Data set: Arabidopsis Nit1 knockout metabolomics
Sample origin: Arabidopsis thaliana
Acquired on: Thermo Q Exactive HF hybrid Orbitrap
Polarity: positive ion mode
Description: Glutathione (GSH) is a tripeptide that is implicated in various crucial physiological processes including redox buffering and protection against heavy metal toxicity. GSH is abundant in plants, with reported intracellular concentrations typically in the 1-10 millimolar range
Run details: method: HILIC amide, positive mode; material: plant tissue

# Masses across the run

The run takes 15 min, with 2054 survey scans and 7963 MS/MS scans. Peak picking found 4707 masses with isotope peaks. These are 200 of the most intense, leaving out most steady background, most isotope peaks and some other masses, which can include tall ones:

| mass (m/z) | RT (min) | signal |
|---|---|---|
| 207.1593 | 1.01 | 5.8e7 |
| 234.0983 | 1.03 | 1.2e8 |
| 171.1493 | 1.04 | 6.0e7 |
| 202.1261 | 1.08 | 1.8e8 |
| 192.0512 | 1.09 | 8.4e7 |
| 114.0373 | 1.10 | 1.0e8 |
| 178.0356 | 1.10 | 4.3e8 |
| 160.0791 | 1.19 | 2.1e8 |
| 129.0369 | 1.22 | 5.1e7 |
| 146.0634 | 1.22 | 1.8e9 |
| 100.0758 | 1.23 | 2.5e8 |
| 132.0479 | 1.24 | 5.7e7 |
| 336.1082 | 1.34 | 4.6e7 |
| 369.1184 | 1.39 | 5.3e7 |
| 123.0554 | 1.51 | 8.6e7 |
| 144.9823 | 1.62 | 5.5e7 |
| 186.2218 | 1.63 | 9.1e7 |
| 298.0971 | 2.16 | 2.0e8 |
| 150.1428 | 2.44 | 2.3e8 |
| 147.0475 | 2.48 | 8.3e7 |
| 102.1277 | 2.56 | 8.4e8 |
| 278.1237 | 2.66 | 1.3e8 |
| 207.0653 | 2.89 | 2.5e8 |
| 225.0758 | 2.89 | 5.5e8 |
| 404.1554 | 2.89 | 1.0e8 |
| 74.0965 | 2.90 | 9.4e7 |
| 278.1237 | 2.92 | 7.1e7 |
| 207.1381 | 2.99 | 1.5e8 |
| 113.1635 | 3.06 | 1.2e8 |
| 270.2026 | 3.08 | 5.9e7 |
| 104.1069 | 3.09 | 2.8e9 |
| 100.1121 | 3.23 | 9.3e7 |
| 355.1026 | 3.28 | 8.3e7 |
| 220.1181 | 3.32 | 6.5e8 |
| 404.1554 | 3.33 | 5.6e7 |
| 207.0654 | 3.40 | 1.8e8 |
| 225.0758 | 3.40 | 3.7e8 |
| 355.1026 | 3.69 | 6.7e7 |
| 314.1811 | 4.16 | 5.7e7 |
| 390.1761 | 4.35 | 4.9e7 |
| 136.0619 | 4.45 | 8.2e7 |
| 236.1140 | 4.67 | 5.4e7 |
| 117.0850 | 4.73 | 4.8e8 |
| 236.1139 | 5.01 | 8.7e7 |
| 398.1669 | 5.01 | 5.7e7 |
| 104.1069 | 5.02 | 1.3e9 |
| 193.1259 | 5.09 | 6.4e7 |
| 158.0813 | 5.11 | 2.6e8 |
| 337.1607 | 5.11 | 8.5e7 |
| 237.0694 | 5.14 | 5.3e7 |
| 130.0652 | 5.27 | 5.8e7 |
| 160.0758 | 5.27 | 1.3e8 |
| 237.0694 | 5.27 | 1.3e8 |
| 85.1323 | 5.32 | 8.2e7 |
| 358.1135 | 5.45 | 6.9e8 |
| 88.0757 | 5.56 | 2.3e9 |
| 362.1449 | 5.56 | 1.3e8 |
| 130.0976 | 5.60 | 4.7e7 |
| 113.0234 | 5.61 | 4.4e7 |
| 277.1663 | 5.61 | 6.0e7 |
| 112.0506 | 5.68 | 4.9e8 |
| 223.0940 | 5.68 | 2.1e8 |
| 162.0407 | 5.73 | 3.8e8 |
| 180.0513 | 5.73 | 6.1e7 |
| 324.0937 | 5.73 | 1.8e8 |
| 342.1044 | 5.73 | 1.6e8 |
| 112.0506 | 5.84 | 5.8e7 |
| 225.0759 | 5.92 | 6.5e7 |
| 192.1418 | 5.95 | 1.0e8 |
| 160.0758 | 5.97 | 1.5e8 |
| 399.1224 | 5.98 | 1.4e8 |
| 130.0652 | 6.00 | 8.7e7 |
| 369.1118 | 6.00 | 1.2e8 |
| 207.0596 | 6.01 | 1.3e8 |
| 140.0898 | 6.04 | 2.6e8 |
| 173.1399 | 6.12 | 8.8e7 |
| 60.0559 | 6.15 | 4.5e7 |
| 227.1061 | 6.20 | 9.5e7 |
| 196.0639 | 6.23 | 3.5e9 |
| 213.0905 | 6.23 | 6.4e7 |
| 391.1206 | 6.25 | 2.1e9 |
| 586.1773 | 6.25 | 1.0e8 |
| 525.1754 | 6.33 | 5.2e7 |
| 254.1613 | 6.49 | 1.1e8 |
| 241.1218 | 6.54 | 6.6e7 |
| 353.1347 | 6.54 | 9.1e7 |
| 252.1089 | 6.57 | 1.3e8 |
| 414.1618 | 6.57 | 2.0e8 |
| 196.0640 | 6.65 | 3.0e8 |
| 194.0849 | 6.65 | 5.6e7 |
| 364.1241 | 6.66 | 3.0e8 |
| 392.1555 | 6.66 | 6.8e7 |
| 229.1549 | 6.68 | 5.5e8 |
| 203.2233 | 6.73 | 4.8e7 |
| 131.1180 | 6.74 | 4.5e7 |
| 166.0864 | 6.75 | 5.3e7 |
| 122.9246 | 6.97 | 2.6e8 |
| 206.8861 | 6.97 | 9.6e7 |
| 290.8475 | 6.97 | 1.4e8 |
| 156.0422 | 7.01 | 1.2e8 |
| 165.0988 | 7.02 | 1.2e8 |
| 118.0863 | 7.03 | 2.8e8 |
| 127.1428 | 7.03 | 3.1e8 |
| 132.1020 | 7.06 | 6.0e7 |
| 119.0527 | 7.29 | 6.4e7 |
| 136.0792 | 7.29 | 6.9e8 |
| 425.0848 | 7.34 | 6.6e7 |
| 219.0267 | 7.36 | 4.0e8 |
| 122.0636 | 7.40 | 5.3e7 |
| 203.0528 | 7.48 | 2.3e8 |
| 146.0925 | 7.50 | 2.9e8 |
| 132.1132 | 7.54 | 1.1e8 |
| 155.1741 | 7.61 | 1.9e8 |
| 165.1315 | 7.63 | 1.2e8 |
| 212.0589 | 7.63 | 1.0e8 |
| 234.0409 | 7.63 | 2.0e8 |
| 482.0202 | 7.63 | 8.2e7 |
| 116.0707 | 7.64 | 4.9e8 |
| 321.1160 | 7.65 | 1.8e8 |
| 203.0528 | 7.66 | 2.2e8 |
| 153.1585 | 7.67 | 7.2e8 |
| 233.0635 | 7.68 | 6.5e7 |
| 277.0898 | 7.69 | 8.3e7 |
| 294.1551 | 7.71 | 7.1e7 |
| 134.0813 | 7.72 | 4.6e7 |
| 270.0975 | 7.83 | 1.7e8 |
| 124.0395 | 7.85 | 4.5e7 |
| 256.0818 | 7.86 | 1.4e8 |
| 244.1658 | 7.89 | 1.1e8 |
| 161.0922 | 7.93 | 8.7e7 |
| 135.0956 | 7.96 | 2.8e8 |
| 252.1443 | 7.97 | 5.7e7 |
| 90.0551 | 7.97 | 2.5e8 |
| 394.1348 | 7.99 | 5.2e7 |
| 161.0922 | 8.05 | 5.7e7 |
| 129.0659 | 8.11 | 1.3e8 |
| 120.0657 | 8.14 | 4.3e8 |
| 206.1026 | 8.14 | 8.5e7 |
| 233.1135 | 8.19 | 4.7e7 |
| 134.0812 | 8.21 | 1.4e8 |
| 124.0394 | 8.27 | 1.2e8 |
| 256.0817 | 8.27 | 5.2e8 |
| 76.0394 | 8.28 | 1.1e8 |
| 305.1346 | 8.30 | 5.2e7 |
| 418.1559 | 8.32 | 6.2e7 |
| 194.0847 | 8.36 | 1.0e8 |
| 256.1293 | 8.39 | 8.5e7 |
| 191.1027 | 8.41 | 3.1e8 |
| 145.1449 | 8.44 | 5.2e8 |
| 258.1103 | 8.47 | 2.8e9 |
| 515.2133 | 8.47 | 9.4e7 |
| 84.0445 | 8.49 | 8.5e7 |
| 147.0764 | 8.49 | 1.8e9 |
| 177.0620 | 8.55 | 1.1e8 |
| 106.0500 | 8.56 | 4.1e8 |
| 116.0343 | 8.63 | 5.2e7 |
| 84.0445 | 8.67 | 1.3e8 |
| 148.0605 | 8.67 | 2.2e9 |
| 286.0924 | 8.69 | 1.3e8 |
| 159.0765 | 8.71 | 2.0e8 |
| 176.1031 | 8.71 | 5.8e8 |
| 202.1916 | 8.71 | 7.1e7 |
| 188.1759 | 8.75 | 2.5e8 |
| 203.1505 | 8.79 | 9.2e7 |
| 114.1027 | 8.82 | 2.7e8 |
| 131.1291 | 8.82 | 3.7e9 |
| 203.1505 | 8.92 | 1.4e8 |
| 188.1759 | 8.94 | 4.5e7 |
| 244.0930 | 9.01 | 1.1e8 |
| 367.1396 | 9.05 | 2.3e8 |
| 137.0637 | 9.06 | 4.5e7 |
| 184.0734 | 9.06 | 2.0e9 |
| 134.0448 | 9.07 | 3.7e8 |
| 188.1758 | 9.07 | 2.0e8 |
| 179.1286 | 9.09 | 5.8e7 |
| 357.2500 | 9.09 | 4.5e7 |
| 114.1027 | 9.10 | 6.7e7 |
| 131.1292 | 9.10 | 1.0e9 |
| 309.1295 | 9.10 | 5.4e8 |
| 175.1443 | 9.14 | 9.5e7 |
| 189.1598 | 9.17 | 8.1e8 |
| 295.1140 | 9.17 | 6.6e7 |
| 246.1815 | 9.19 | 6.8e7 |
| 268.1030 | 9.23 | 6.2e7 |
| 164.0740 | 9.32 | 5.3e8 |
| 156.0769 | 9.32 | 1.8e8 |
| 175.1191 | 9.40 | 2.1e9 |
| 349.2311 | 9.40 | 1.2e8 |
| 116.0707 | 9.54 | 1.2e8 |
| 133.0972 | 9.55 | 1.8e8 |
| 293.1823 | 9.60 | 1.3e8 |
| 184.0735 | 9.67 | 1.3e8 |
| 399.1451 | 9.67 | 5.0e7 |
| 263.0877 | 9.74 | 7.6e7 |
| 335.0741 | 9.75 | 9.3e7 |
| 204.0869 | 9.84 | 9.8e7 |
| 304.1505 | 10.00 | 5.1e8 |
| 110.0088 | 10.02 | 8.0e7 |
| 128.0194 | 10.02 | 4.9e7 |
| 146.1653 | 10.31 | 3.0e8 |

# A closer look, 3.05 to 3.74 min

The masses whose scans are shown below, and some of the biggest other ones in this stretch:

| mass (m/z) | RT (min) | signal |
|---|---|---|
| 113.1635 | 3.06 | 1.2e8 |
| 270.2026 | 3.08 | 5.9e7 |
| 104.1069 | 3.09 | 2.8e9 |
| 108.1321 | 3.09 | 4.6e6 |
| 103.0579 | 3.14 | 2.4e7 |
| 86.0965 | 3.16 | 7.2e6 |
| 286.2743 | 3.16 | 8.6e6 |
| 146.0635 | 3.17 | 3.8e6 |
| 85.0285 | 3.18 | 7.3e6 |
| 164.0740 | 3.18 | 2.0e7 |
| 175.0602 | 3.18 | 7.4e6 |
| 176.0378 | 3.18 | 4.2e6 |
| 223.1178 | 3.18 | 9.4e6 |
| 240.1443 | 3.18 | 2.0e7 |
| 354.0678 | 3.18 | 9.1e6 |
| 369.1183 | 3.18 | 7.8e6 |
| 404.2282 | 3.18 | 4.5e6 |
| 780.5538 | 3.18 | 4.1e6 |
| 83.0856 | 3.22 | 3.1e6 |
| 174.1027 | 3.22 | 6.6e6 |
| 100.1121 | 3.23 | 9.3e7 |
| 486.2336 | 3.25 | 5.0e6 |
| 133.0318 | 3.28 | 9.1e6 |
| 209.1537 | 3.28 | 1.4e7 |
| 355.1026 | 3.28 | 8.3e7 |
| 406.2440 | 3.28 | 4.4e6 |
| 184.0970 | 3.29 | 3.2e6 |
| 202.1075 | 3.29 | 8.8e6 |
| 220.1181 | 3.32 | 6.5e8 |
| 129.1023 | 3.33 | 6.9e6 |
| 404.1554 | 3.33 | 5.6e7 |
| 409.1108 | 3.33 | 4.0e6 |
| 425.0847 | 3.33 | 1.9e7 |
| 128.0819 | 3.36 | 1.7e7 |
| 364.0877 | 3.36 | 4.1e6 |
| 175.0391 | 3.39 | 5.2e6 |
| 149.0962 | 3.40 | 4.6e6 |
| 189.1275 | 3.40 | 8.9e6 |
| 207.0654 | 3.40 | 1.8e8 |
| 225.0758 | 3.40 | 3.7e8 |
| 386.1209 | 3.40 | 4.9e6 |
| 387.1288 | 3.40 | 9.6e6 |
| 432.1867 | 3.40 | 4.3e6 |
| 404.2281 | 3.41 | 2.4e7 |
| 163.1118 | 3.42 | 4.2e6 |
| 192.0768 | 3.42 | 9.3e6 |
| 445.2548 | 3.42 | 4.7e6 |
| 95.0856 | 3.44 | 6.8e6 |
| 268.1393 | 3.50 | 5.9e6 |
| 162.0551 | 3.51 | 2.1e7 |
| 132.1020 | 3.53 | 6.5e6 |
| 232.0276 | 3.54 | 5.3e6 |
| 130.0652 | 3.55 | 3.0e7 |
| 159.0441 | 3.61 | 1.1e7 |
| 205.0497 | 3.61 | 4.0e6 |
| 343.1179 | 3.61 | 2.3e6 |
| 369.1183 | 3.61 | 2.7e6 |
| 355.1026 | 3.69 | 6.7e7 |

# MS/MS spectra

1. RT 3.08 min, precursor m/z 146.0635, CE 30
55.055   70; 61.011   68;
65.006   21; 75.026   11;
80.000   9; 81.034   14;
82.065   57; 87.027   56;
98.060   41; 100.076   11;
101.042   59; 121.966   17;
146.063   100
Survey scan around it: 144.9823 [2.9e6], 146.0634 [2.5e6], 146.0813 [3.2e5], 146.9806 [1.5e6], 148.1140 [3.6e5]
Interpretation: The ion is C6H12NOS+. Estimated probability 1.00. Likely class: Sulfoxides.
Assigned peaks: 146.063 = precursor | 101.042 = C5H9S+ loss of CH3NO | 100.076 = C5H10NO+ loss of CH2S | 98.060 = C5H8NO+ loss of CH4S | 87.027 = C4H7S+ loss of C2H5NO | 82.065 = C5H8N+ loss of CH4OS | 81.034 = C5H5O+ | 75.026 = C3H7S+ loss of C3H5NO | 65.006 = CH5OS+ loss of C5H7N | 61.011 = C2H5S+ loss of C4H7NO | 55.055 = C4H7+ loss of C2H5NOS

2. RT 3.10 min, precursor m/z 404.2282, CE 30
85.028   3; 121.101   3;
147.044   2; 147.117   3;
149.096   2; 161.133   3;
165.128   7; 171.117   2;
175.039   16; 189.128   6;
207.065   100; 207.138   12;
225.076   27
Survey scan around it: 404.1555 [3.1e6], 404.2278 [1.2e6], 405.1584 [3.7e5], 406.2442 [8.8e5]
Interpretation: C19H34NO8+; most likely C19H30O8 as [M+NH4]+. No structure assigned. Estimated probability 0.91.
Assigned peaks: 207.138 = C13H19O2+ | 207.065 = C11H11O4+ | 189.128 = C13H17O+ | 175.039 = C10H7O3+ | 165.128 = C11H17O+

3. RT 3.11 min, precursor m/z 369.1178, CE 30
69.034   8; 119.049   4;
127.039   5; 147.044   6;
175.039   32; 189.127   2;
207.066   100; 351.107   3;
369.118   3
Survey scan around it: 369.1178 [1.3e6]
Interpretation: The ion is C17H21O9+. Estimated probability 1.00. Likely class: Cinnamic acids and derivatives.
Assigned peaks: 369.118 = precursor | 207.066 = C11H11O4+ | 175.039 = C10H7O3+ | 147.044 = C9H7O2+ | 127.039 = C6H7O3+ | 119.049 = C8H7O+ | 69.034 = C4H5O+

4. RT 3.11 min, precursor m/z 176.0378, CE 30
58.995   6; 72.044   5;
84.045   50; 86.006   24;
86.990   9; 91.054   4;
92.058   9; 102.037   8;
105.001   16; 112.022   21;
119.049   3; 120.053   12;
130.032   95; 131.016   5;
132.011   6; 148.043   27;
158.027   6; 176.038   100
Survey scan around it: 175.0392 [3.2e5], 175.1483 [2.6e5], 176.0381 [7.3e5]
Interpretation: The ion is C6H10NO3S+. Estimated probability 1.00. Likely class: Carboxylic acids and derivatives.
Assigned peaks: 176.038 = precursor | 158.027 = C6H8NO2S+ loss of H2O | 148.043 = C5H10NO2S+ loss of CO | 132.011 = C4H6NO2S+ loss of C2H4O | 131.016 = C5H7O2S+ loss of CH3NO | 130.032 = C5H8NOS+ loss of CH2O2 | 112.022 = C5H6NS+ loss of CH2O2 + H2O | 105.001 = C3H5O2S+ loss of C3H5NO | 102.037 = C4H8NS+ loss of C2H2O3 | 86.990 = C3H3OS+ loss of C3H7NO2 | 86.006 = C3H4NS+ loss of C3H6O3 | 84.045 = C4H6NO+ loss of C2H4O2S | 72.044 = C3H6NO+ | 58.995 = C2H3S+
Candidates, with the chance of each: 2-acetyl-1,3-thiazolidine-4-carboxylic acid, CC(=O)C1NC(C(=O)O)CS1 as [M+H]+ (0.35) | 2-(1,2-dihydroxyethyl)-1,3-thiazolidine-4-carboxylic acid, O=C(O)C1CSC(C(O)CO)N1 as [M+H-H2O]+ (0.04) | O=CCC1NC(C(=O)O)CS1 as [M+H]+ (in silico) (0.03) | not listed (0.58)

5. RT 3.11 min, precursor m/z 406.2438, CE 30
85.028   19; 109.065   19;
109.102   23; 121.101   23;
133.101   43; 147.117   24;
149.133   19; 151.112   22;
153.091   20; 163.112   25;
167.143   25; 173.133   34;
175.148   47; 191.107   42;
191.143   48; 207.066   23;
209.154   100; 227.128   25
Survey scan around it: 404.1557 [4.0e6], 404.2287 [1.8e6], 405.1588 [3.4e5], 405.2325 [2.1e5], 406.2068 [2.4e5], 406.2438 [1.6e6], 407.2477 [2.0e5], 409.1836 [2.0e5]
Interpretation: The ion is C19H36NO8+. Estimated probability 1.00. Likely class: Prenol lipids.
Assigned peaks: 227.128 = C12H19O4+ | 209.154 = C13H21O2+ | 207.066 = C11H11O4+ | 191.143 = C13H19O+ | 191.107 = C12H15O2+ | 175.148 = C13H19+ | 173.133 = C13H17+ | 167.143 = C11H19O+ | 163.112 = C11H15O+ | 153.091 = C9H13O2+ | 151.112 = C10H15O+ | 149.133 = C11H17+ | 147.117 = C11H15+ | 133.101 = C10H13+ | 121.101 = C9H13+ | 109.102 = C8H13+ | 109.065 = C7H9O+ | 85.028 = C4H5O2+

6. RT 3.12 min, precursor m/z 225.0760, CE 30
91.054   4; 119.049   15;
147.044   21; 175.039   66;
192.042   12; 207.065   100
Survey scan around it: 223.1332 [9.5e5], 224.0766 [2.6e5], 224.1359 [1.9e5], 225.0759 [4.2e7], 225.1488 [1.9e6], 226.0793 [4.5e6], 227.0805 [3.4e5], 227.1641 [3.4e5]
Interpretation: C11H12O5, seen as [M+H]+. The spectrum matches Sinapic acid, COc1cc(C=CC(=O)O)cc(OC)c1O (MSI level 2). Class: Cinnamic acids and derivatives.
Assigned peaks: 207.065 = C11H11O4+ loss of H2O | 192.042 = C10H8O4+• | 175.039 = C10H7O3+ | 147.044 = C9H7O2+ coumaroyl acylium | 119.049 = C8H7O+ | 91.054 = C7H7+ benzyl/tropylium

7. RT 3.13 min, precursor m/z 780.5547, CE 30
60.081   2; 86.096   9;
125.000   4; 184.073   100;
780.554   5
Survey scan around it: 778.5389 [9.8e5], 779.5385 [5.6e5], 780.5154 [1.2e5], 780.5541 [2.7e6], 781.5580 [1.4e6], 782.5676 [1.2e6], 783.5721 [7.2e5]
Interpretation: C44H79NO8P+; most likely C44H78NO8P as [M+H]+. No structure assigned. Estimated probability 1.00. Likely class: Glycerophospholipids.
Assigned peaks: 780.554 = precursor | 184.073 = C5H15NO4P+ | 125.000 = C2H6O4P+ | 86.096 = C5H12N+

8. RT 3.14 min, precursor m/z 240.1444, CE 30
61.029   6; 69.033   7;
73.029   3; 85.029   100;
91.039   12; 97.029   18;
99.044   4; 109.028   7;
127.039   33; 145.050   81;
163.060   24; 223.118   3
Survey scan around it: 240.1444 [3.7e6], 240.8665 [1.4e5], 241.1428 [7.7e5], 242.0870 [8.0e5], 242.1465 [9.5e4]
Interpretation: C9H22NO6+; most likely C9H18O6 as [M+NH4]+. No structure assigned. Estimated probability 0.99. Likely class: Organooxygen compounds.
Assigned peaks: 163.060 = C6H11O5+ | 145.050 = C6H9O4+ | 127.039 = C6H7O3+ | 109.028 = C6H5O2+ | 97.029 = C5H5O2+ | 91.039 = C3H7O3+ | 85.029 = C4H5O2+ | 69.033 = C4H5O+ | 61.029 = C2H5O2+
Candidates for C9H18O6 [M+NH4]+, with the chance of each: 2-(hydroxymethyl)-6-propan-2-yloxyoxane-3,4,5-triol, CC(C)OC1OC(CO)C(O)C(O)C1O (0.39) | 2-(hydroxymethyl)-6-propoxyoxane-3,4,5-triol, CCCOC1OC(CO)C(O)C(O)C1O (0.22) | not listed (0.39)

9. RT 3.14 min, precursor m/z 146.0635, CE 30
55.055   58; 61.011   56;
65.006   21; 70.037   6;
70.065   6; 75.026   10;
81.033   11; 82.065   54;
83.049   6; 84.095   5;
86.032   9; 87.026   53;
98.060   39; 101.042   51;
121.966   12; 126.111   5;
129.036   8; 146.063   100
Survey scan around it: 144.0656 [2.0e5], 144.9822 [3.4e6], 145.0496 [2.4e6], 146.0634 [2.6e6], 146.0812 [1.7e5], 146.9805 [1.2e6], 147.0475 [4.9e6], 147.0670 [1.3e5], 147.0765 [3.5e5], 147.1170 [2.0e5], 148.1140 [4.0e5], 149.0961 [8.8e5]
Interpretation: The ion is C6H12NOS+. Estimated probability 1.00. Likely class: Sulfoxides.
Assigned peaks: 146.063 = precursor | 129.036 = C6H9OS+ loss of NH3 | 101.042 = C5H9S+ loss of CH3NO | 98.060 = C5H8NO+ loss of CH4S | 87.026 = C4H7S+ loss of C2H5NO | 83.049 = C5H7O+ loss of CH5NS | 82.065 = C5H8N+ loss of CH4OS | 81.033 = C5H5O+ | 75.026 = C3H7S+ loss of C3H5NO | 70.065 = C4H8N+ loss of C2H4OS | 65.006 = CH5OS+ loss of C5H7N | 61.011 = C2H5S+ loss of C4H7NO | 55.055 = C4H7+ loss of C2H5NOS

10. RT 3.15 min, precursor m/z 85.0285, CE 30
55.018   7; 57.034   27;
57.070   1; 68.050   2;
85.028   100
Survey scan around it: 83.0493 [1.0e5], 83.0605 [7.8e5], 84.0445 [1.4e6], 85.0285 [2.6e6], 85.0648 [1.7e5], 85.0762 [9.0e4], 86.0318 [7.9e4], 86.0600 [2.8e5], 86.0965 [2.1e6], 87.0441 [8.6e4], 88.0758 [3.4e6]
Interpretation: Elutes with scan 8, whose fragments include this mass, so it may be a piece broken off in the ion source. Going by this scan only: The ion is C4H5O2+. Estimated probability 1.00.
Assigned peaks: 85.028 = precursor | 57.034 = C3H5O+ loss of CO | 55.018 = C3H3O+ loss of CH2O

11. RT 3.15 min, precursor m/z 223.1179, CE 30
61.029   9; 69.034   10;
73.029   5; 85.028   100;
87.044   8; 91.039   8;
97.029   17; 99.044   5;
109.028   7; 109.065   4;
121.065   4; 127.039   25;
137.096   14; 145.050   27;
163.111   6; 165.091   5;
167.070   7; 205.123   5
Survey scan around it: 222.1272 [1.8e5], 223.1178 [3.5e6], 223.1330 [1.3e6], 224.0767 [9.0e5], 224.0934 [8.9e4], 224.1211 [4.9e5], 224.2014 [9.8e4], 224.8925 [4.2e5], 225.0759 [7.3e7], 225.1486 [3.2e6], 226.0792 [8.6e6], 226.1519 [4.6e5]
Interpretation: Comes out with scan 8, and together they fit one molecule, C9H18O6, as [M+NH4]+ there and [M+H]+ here. That would make the ion C9H19O6+.
Assigned peaks: 145.050 = C6H9O4+ | 127.039 = C6H7O3+ | 121.065 = C8H9O+ | 109.065 = C7H9O+ | 109.028 = C6H5O2+ | 99.044 = C5H7O2+ | 97.029 = C5H5O2+ | 91.039 = C3H7O3+ | 87.044 = C4H7O2+ | 85.028 = C4H5O2+ | 73.029 = C3H5O2+ | 69.034 = C4H5O+ | 61.029 = C2H5O2+
Candidates for C9H18O6 [M+H]+, with the chance of each: 2-(hydroxymethyl)-6-propan-2-yloxyoxane-3,4,5-triol, CC(C)OC1OC(CO)C(O)C(O)C1O (0.14) | 2-(hydroxymethyl)-6-propoxyoxane-3,4,5-triol, CCCOC1OC(CO)C(O)C(O)C1O (0.06) | not listed (0.80)

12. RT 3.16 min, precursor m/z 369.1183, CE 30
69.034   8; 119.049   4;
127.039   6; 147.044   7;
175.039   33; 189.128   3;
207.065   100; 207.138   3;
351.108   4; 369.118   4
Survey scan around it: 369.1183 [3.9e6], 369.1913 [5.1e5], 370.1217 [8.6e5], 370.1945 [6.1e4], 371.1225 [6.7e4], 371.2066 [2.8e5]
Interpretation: The ion is C17H21O9+. Estimated probability 1.00. Likely class: Cinnamic acids and derivatives.
Assigned peaks: 369.118 = precursor | 207.065 = C11H11O4+ | 175.039 = C10H7O3+ | 147.044 = C9H7O2+ | 127.039 = C6H7O3+ | 119.049 = C8H7O+ | 69.034 = C4H5O+

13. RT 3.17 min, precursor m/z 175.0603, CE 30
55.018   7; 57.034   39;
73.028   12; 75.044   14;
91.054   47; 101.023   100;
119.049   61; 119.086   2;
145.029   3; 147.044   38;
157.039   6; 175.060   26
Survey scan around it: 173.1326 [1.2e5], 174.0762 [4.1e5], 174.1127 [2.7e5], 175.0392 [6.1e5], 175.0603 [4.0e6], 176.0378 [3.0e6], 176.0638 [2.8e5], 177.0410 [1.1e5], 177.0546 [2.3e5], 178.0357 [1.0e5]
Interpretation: The ion is C7H11O5+. Estimated probability 0.94.
Assigned peaks: 175.060 = precursor | 101.023 = C4H5O3+ loss of C3H6O2 | 75.044 = C3H7O2+ | 73.028 = C3H5O2+ | 57.034 = C3H5O+ | 55.018 = C3H3O+

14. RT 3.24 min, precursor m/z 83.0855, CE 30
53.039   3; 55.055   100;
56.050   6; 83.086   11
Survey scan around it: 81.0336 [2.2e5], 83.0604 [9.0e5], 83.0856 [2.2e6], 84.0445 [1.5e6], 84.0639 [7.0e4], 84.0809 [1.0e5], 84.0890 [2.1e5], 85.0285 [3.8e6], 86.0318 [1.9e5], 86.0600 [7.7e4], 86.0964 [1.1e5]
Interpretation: The ion is C6H11+. Estimated probability 0.99.
Assigned peaks: 83.086 = precursor | 55.055 = C4H7+ loss of C2H4

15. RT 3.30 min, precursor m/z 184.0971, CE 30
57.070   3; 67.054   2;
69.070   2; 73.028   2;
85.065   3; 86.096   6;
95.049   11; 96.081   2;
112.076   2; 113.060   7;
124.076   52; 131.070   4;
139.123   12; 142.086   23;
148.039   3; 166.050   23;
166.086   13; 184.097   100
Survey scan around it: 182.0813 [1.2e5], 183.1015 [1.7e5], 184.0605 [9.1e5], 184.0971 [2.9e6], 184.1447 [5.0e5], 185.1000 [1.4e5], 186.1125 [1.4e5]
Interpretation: The ion is C9H14NO3+. Estimated probability 1.00.
Assigned peaks: 184.097 = precursor | 166.086 = C9H12NO2+ loss of H2O | 142.086 = C7H12NO2+ loss of C2H2O | 131.070 = C6H11O3+ loss of C3H3N | 124.076 = C7H10NO+ loss of C2H4O2 | 113.060 = C6H9O2+ loss of C3H5NO | 95.049 = C6H7O+ loss of C3H7NO2 | 86.096 = C5H12N+ loss of C4H2O3 | 85.065 = C5H9O+ loss of C4H5NO2 | 73.028 = C3H5O2+ | 69.070 = C5H9+ | 67.054 = C5H7+ | 57.070 = C4H9+

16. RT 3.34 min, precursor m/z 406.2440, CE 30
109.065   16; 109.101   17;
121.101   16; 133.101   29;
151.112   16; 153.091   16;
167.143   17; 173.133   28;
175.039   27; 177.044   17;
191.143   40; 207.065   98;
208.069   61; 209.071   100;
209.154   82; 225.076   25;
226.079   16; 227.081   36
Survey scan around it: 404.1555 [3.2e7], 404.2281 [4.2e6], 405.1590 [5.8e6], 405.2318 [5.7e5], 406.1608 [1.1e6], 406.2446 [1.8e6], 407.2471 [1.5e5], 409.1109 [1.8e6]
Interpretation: C19H36NO8+; most likely C19H32O8 as [M+NH4]+. No structure assigned. Estimated probability 0.98.
Assigned peaks: 209.154 = C13H21O2+ | 207.065 = C11H11O4+ | 191.143 = C13H19O+ | 175.039 = C10H7O3+ | 173.133 = C13H17+ | 167.143 = C11H19O+ | 153.091 = C9H13O2+ | 151.112 = C10H15O+ | 133.101 = C10H13+ | 121.101 = C9H13+ | 109.101 = C8H13+ | 109.065 = C7H9O+

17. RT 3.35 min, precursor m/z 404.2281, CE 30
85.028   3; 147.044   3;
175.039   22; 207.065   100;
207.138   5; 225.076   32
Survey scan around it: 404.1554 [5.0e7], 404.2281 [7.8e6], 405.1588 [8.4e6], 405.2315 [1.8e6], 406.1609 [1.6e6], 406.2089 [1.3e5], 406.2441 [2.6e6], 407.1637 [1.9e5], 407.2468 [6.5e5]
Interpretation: C19H34NO8+; most likely C19H30O8 as [M+NH4]+. No structure assigned. A better scan would help confirm this. Estimated probability 0.87. The spectrum may be mixed.
Assigned peaks: 207.138 = C13H19O2+ | 207.065 = C11H11O4+ | 175.039 = C10H7O3+

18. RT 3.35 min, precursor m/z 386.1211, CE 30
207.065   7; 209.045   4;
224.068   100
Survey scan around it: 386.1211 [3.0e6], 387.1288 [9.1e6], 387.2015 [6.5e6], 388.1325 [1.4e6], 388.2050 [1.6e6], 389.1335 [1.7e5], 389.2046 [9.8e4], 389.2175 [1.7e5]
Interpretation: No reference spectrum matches. Ranked ion formulas (unconfirmed): C13H25NO10P+, score 0.39; C18H21NNaO7+, score 0.15. Precursor loses C6H10O5 to 224.068.

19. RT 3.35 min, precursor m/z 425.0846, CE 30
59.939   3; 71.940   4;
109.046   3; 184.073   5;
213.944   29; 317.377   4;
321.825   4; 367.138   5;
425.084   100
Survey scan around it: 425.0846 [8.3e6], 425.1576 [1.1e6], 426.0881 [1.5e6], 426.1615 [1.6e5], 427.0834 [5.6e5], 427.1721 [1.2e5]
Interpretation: The ion is C17H22KO10+. Another ion of the same compound would help confirm this.

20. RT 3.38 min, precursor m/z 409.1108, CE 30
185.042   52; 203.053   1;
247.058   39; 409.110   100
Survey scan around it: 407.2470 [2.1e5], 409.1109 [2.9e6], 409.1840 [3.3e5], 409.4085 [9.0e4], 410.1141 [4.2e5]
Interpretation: Elutes with scan 19, and together they fit one molecule, C17H22O10, as [M+K]+ there and [M+Na]+ here. [M+Na]+ of C17H22O10; a weak lead is Sinapoylhexoside, COc1cc(C=CC(=O)OC2OC(CO)C(O)C(O)C2O)cc(OC)c1O or something close to it. Estimated probability 0.64.
Assigned peaks: 409.110 = precursor | 247.058 = C11H12NaO5+ | 185.042 = C6H10NaO5+
Candidates for C17H22O10 [M+Na]+, with the chance of each: Sinapoylhexoside, COc1cc(C=CC(=O)OC2OC(CO)C(O)C(O)C2O)cc(OC)c1O (0.13) | Sinapic acid O-glucoside, COc1cc(C=CC(=O)O)cc(OC)c1OC1OC(CO)C(O)C(O)C1O (0.07) | not listed (0.80)

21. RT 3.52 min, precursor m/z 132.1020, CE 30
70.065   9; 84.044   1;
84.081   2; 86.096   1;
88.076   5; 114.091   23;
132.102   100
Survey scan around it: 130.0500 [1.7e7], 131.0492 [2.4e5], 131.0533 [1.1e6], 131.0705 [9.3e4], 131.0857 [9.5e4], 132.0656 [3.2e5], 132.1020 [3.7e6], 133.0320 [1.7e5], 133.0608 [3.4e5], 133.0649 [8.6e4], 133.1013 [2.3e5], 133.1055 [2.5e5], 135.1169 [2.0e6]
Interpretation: Formula C6H13NO2, ion [M+H]+. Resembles 4-(2-Hydroxyethyl)morpholine (OCCN1CCOCC1) but not peak for peak; possibly an isomer.
Assigned peaks: 132.102 = precursor | 114.091 = C6H12NO+ loss of H2O | 88.076 = C4H10NO+ loss of C2H4O | 86.096 = C5H12N+ loss of CH2O2 | 84.081 = C5H10N+ loss of CH4O2 | 70.065 = C4H8N+ loss of C2H6O2

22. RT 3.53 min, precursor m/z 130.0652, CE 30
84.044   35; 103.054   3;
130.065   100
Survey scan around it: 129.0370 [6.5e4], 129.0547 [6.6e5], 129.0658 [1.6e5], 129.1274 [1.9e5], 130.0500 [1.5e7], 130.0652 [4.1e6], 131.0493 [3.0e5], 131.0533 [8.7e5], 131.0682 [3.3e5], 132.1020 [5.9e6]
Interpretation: Best ion formula, uncertain: C9H8N+. A better scan would help confirm this. The spectrum may be mixed.

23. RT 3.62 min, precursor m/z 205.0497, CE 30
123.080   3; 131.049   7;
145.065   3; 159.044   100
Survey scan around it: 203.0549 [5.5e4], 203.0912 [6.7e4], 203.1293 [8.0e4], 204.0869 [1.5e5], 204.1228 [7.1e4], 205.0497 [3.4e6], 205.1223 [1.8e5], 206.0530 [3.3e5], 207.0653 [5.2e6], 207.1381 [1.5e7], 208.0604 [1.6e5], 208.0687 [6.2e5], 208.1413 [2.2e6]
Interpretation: Tentatively 2-(2-oxochromen-8-yl)acetic acid, O=C(O)Cc1cccc2ccc(=O)oc12 (C11H8O4, [M+H]+). Estimated probability 0.56.
Assigned peaks: 159.044 = C10H7O2+ loss of CH2O2 | 131.049 = C9H7O+ loss of C2H2O3
Candidates for C11H8O4 [M+H]+, with the chance of each: 2-(2-oxochromen-8-yl)acetic acid, O=C(O)Cc1cccc2ccc(=O)oc12 (0.56) | 2-(1-oxoisochromen-3-yl)acetic acid, O=C(O)Cc1cc2ccccc2c(=O)o1 (0.04) | 2-(2-oxochromen-3-yl)acetic acid, O=C(O)Cc1cc2ccccc2oc1=O (0.04) | not listed (0.36)

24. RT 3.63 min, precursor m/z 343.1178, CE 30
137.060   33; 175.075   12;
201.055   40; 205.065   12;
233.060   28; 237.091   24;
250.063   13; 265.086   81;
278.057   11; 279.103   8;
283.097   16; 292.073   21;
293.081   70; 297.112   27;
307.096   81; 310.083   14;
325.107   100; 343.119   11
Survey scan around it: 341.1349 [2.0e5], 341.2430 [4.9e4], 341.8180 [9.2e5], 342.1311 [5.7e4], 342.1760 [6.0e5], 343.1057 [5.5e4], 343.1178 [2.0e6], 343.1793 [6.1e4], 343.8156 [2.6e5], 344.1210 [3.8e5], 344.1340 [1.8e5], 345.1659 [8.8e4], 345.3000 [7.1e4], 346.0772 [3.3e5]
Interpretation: The ion is C19H19O6+. Estimated probability 1.00.
Assigned peaks: 343.119 = precursor | 325.107 = C19H17O5+ loss of H2O | 310.083 = C18H14O5+• | 307.096 = C19H15O4+ loss of 2 H2O | 297.112 = C18H17O4+ loss of CH2O2 | 293.081 = C18H13O4+ | 292.073 = C18H12O4+• | 283.097 = C17H15O4+ loss of C2H4O2 | 279.103 = C18H15O3+ loss of CH2O2 + H2O | 278.057 = C17H10O4+• | 265.086 = C17H13O3+ loss of C2H6O3 | 250.063 = C16H10O3+• | 237.091 = C16H13O2+ | 233.060 = C16H9O2+ | 205.065 = C15H9O+ | 201.055 = C12H9O3+ | 175.075 = C11H11O2+ | 137.060 = C8H9O2+

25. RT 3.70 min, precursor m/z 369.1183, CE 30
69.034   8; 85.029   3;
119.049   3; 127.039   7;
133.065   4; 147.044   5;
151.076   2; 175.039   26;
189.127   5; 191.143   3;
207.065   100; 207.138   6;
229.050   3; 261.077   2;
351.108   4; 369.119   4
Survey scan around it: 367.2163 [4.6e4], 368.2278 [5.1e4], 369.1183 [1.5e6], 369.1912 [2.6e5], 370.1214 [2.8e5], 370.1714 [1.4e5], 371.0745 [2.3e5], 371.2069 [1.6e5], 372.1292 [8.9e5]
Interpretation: [M+H-H2O]+ of C17H22O10; a weak lead is Sinapoylhexoside, COc1cc(C=CC(=O)OC2OC(CO)C(O)C(O)C2O)cc(OC)c1O or something close to it. Estimated probability 0.65. Likely class: Cinnamic acids and derivatives.
Assigned peaks: 369.119 = precursor | 351.108 = C17H19O8+ loss of H2O | 207.138 = C13H19O2+ | 207.065 = C11H11O4+ | 189.127 = C13H17O+ | 175.039 = C10H7O3+ | 147.044 = C9H7O2+ | 127.039 = C6H7O3+ | 69.034 = C4H5O+
Candidates for C17H22O10 [M+H-H2O]+, with the chance of each: Sinapoylhexoside, COc1cc(C=CC(=O)OC2OC(CO)C(O)C(O)C2O)cc(OC)c1O (0.28) | COc1cc(C=CC(=O)OC(C=O)C(O)C(O)C(O)CO)cc(OC)c1O (0.07) | COc1cc(C=CC(=O)OC2C(O)OC(CO)C(O)C2O)cc(OC)c1O (in silico) (0.03) | not listed (0.62)

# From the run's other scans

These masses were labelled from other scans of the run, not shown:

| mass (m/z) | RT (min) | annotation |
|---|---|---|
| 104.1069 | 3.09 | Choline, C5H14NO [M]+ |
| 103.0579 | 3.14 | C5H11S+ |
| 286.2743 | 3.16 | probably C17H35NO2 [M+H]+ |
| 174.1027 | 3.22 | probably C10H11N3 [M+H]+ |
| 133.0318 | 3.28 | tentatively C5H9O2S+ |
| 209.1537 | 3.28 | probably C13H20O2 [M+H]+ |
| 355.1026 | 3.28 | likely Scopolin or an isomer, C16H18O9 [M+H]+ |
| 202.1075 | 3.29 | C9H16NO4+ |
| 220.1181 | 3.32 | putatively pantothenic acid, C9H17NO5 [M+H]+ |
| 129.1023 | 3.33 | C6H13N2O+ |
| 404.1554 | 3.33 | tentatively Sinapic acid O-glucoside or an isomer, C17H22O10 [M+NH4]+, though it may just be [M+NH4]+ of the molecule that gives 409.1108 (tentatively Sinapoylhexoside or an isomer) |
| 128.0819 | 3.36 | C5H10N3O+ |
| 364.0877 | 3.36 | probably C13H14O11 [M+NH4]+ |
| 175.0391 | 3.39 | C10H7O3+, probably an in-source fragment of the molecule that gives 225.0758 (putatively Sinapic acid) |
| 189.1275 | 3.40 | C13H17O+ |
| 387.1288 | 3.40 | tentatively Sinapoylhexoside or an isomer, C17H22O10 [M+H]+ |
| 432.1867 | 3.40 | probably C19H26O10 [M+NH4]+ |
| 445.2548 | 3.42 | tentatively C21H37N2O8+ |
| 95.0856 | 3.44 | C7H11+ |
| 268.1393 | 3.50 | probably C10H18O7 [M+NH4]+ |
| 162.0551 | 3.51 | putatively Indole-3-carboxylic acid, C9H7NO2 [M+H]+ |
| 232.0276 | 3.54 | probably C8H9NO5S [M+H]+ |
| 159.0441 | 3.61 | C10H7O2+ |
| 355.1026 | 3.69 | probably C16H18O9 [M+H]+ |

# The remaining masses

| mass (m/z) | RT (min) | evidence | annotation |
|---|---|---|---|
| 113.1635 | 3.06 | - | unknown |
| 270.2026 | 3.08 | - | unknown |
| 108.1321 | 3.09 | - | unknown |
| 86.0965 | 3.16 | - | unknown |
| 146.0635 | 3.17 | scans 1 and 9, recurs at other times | C6H12NOS+ (perhaps background, or a peak's tail) |
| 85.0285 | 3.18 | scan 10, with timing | C4H5O2+, probably an in-source fragment of the molecule that gives 240.1443 (C9H18O6) |
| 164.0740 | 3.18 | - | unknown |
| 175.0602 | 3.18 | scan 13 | C7H11O5+ |
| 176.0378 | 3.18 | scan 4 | C6H10NO3S+ |
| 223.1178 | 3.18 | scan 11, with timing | probably [M+H]+ of the molecule that gives 240.1443 (C9H18O6) |
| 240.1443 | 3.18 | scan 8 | probably C9H18O6 [M+NH4]+ |
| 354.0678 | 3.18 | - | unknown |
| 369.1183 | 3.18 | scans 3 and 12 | C17H21O9+ |
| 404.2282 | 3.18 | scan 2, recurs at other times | probably C19H30O8 [M+NH4]+ (perhaps background, or a peak's tail) |
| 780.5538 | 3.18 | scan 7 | probably C44H78NO8P [M+H]+ |
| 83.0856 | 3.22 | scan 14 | C6H11+ |
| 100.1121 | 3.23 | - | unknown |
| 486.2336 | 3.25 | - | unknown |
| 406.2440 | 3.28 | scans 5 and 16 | probably C19H32O8 [M+NH4]+ |
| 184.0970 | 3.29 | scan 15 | C9H14NO3+ |
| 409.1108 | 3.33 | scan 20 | tentatively Sinapoylhexoside or an isomer, C17H22O10 [M+Na]+ |
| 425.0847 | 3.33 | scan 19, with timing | probably [M+K]+ of the molecule that gives 409.1108 (tentatively Sinapoylhexoside or an isomer) |
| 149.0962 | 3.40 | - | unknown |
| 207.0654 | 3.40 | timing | probably [M+H-H2O]+ of the molecule that gives 225.0758 (putatively Sinapic acid) |
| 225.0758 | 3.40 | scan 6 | putatively Sinapic acid, C11H12O5 [M+H]+ |
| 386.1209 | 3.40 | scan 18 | unknown |
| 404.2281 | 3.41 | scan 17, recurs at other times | probably C19H30O8 [M+NH4]+ (the spectrum may be mixed) (perhaps background, or a peak's tail) |
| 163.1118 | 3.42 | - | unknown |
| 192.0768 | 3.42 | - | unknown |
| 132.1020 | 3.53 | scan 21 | tentatively 4-(2-Hydroxyethyl)morpholine or an isomer, C6H13NO2 [M+H]+, usually a lab contaminant |
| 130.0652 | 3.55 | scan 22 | tentatively C9H8N+ (the spectrum may be mixed) |
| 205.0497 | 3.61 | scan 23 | tentatively 2-(2-oxochromen-8-yl)acetic acid, C11H8O4 [M+H]+ |
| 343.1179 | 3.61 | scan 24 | C19H19O6+ |
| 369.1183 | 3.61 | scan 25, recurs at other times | tentatively Sinapoylhexoside or an isomer, C17H22O10 [M+H-H2O]+ (perhaps background, or a peak's tail) |

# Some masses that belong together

- At 3.18 min, 3 masses probably come from one molecule, C9H18O6: 240.1443 [M+NH4]+, 223.1178 [M+H]+ and 85.0285 fragment.
- At 3.33 min, 2 masses probably come from one molecule, tentatively Sinapoylhexoside or an isomer (C17H22O10): 409.1108 [M+Na]+ and 425.0847 [M+K]+.
- At 3.40 min, 3 masses probably come from one molecule, putatively Sinapic acid (C11H12O5): 225.0758 [M+H]+, 207.0654 [M+H-H2O]+ and 175.0391 fragment.